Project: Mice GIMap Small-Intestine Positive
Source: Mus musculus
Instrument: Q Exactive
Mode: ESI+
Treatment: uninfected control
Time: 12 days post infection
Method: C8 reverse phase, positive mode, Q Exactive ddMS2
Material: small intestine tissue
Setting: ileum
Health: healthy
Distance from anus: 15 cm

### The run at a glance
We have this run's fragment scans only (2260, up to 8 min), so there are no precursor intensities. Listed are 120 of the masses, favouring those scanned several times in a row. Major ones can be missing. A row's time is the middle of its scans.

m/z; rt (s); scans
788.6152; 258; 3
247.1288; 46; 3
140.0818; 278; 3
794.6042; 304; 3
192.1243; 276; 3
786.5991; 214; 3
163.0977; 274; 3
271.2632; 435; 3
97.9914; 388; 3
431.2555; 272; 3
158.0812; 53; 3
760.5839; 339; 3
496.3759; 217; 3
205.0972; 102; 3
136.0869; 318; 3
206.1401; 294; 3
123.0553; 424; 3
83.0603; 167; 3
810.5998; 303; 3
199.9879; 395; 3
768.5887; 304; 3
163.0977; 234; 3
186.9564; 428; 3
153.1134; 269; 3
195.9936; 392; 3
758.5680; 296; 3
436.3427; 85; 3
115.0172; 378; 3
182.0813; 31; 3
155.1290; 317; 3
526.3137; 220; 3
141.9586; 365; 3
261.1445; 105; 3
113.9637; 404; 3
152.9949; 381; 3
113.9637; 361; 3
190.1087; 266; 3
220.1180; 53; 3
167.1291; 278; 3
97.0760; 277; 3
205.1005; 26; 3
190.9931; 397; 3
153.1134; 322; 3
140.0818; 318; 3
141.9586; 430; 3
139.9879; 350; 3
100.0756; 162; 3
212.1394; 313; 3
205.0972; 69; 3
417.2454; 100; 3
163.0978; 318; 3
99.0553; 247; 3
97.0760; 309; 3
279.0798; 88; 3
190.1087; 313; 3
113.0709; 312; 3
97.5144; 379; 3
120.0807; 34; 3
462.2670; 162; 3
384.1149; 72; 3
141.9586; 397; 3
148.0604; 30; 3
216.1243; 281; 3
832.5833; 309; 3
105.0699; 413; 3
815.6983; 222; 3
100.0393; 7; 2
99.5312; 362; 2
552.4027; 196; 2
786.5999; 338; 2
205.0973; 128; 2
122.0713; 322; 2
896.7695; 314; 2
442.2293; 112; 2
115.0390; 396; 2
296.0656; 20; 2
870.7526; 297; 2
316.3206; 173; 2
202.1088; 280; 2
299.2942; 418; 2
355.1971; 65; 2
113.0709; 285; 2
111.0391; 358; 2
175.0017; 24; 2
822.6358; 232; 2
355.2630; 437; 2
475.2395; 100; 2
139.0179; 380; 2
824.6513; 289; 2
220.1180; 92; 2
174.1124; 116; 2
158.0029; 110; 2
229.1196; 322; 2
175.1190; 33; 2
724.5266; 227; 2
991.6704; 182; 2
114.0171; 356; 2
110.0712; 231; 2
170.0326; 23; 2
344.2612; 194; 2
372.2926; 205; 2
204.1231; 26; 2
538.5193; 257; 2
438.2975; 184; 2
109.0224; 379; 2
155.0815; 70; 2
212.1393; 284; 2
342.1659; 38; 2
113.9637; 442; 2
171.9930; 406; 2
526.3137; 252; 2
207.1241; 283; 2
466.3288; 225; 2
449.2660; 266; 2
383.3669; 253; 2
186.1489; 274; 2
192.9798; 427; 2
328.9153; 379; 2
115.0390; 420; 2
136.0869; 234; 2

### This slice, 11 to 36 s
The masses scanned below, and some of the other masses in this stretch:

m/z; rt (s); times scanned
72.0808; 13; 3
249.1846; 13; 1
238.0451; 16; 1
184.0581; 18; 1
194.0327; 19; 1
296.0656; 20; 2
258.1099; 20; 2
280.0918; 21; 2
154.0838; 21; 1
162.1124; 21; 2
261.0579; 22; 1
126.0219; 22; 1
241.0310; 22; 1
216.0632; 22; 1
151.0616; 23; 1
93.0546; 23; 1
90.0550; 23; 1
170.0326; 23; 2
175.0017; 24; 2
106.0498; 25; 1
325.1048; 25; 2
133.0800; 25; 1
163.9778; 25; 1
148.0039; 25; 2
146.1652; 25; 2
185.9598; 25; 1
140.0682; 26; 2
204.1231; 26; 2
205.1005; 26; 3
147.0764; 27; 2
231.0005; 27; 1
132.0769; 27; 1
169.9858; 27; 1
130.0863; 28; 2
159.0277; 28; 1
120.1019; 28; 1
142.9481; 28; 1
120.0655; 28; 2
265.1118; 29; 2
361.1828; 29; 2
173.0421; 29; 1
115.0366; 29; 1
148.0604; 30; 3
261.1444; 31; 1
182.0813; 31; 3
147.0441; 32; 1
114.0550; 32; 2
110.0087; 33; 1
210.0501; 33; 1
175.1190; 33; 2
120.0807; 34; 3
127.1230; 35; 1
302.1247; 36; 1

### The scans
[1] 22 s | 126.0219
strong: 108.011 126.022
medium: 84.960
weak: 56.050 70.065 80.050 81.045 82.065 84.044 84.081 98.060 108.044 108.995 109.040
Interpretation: Assigned product ions: 108.995 C2H5O3S+, 108.011 C2H6NO2S+. Taurine, NCCS(=O)(=O)O; C2H7NO3S, [M+H]+. No standard was run. Confidence 0.98. Likely class: Organic sulfonic acids and derivatives.
Possible structures for C2H7NO3S [M+H]+ (probability): Taurine, NCCS(=O)(=O)O: 98%; other: 2%

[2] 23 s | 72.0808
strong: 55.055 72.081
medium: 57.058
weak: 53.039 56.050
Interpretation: Fragment formulas: 56.050 C3H6N+, 55.055 C4H7+. Ion formula C4H10N+; adduct and structure open. Possibly formed in the source. Confidence 1.00.

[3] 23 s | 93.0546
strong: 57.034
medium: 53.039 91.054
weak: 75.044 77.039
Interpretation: Fragment formulas: 75.044 C3H7O2+, 57.034 C3H5O+. [M+H]+ of C3H8O3, probably Glycerol, OCC(O)CO. Confidence 0.76. Likely class: Organooxygen compounds.
Possible structures for C3H8O3 [M+H]+ (probability): Glycerol, OCC(O)CO: 76%; other: 24%

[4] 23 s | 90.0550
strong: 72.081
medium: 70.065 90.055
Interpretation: Tentative composition C3H8NO2+. Possibly formed in the source. Much of the strong signal is not assigned to this ion.

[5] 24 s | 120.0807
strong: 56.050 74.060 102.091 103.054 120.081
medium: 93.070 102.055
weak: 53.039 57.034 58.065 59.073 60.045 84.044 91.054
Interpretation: Fragment formulas: 103.054 C8H7+, 56.050 C3H6N+. Ion formula C8H10N+; adduct and structure open.

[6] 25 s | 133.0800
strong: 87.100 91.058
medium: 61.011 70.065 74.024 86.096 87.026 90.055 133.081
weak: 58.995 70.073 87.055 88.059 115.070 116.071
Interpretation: Ion formula C4H10N3O2+; adduct and structure open. What was isolated is the M+1 isotope of that ion.

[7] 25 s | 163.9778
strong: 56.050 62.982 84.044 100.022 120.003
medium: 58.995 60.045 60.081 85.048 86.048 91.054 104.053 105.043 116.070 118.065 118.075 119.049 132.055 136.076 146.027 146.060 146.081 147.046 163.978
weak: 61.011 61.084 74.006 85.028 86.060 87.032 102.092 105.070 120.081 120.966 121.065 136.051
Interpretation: Elutes with scan 1, and together they fit one molecule, C2H7NO3S, as [M+H]+ there and [M+K]+ here. So this ion is probably C2H7KNO3S+.

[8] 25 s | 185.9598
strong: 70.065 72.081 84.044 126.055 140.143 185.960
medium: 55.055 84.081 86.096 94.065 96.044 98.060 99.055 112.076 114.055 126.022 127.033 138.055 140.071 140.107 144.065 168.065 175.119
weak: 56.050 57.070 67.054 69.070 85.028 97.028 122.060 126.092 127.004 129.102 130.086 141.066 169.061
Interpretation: Not annotated.

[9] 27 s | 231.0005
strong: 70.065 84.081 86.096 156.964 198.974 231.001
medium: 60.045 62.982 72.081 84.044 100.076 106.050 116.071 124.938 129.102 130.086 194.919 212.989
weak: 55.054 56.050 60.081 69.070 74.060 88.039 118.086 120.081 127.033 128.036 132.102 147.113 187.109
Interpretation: Mass differences fit H2O to 212.989, CH4O to 198.974.

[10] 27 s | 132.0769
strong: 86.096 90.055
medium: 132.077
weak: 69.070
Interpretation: Ion formula C4H10N3O2+; adduct and structure open. Much of the strong signal is not assigned to this ion.

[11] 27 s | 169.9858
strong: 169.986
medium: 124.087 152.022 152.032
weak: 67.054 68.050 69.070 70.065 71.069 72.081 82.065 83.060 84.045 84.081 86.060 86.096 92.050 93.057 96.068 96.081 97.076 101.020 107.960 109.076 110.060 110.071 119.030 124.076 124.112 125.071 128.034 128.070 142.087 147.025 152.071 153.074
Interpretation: No annotation.

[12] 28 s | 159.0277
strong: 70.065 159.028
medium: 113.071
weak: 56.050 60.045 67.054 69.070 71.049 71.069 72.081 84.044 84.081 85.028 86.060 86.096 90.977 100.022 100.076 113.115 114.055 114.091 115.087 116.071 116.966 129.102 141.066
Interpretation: Not annotated.

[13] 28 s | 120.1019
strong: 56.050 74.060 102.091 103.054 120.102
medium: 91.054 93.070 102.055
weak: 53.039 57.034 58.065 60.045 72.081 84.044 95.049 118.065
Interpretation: Ion formula C5H14NO2+; adduct and structure open. A better scan would help confirm this. Confidence 0.97.

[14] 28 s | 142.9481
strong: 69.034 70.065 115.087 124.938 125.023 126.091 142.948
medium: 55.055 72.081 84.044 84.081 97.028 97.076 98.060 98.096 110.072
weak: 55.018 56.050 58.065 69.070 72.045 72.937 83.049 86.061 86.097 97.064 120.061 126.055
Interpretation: Mass differences fit H2O to 124.938.

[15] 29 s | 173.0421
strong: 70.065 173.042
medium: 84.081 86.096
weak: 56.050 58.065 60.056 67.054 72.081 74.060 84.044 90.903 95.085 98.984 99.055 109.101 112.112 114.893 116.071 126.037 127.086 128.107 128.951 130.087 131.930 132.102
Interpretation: No annotation.

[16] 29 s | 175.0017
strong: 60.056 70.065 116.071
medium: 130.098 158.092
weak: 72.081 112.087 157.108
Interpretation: No annotation.

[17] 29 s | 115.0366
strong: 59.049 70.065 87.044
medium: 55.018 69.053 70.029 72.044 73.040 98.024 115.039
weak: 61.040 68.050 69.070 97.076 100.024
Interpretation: Small ions: 73.040 C2H5N2O+, 70.029 C3H4NO+, 59.049 C3H7O+.

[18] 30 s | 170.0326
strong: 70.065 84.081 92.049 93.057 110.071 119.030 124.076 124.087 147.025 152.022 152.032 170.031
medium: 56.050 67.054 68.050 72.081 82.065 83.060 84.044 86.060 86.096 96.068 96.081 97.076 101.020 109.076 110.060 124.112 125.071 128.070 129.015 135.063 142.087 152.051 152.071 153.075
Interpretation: Ion formula C4H9KN3O2+; adduct and structure open. This ion alone may not settle the call.

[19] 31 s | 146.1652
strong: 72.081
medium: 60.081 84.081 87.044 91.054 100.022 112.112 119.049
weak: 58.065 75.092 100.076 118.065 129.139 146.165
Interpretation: Peaks explained: 72.081 C4H10N+, 60.081 C3H10N+. [M+H]+ of C7H19N3, probably spermidine, NCCCCNCCCN.

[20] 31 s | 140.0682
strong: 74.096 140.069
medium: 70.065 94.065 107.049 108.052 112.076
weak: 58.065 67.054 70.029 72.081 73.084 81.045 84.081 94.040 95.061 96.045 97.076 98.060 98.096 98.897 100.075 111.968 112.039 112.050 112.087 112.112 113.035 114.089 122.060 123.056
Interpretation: Fragment formulas: 100.075 C5H10NO+, 98.060 C5H8NO+, 72.081 C4H10N+, 70.065 C4H8N+. Tentative composition C5H11NNaO2+.

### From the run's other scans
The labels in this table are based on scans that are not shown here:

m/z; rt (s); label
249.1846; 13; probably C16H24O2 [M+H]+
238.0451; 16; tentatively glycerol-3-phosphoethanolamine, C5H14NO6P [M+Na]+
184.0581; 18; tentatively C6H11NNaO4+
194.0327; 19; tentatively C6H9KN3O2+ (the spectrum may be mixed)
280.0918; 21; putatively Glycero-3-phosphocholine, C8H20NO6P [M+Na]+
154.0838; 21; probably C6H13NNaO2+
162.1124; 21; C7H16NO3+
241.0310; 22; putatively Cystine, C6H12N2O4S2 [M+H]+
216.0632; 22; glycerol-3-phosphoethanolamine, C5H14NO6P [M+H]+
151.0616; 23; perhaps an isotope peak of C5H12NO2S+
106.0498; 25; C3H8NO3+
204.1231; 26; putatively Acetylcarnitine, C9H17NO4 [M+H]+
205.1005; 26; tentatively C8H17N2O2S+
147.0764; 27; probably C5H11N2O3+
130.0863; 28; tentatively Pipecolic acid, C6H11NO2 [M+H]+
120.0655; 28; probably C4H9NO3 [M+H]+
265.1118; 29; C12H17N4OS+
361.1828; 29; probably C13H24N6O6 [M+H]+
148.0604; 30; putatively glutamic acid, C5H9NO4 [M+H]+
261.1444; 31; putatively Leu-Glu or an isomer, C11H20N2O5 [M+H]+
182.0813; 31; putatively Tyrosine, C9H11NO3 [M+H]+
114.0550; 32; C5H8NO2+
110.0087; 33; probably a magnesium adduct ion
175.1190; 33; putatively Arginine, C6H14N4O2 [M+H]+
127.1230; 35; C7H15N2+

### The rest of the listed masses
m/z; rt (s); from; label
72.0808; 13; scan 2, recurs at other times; C4H10N+ (perhaps background, or a peak's tail)
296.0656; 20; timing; probably [M+K]+ of the molecule that gives 280.0918 (putatively Glycero-3-phosphocholine)
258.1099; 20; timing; probably [M+H]+ of the molecule that gives 280.0918 (putatively Glycero-3-phosphocholine)
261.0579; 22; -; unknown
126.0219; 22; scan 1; Taurine, C2H7NO3S [M+H]+
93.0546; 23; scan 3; likely Glycerol, C3H8O3 [M+H]+
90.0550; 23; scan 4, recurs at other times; tentatively C3H8NO2+ (the spectrum may be mixed) (perhaps background, or a peak's tail)
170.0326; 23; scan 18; probably C4H9KN3O2+
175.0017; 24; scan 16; unknown
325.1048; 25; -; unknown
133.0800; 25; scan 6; perhaps an isotope peak of C4H10N3O2+
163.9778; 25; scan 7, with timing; probably [M+K]+ of the molecule that gives 126.0219 (Taurine)
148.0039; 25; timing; probably [M+Na]+ of the molecule that gives 126.0219 (Taurine)
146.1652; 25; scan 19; likely spermidine, C7H19N3 [M+H]+
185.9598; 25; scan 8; unknown
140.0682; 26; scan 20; tentatively C5H11NNaO2+
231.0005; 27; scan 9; unknown
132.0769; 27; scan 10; probably C4H10N3O2+ (the spectrum may be mixed)
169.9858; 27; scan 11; unknown
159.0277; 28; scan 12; unknown
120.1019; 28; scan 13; probably C5H14NO2+
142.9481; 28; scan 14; unknown
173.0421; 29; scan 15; unknown
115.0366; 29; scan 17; unknown
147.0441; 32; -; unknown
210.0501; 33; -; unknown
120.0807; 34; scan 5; probably C8H10N+
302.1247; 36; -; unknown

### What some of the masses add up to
- At 21 s, 3 masses probably come from one molecule, putatively Glycero-3-phosphocholine (C8H20NO6P): 280.0918 [M+Na]+, 258.1099 [M+H]+ and 296.0656 [M+K]+.
- At 22 s, 3 masses probably come from one molecule, Taurine (C2H7NO3S): 126.0219 [M+H]+, 148.0039 [M+Na]+ and 163.9778 [M+K]+.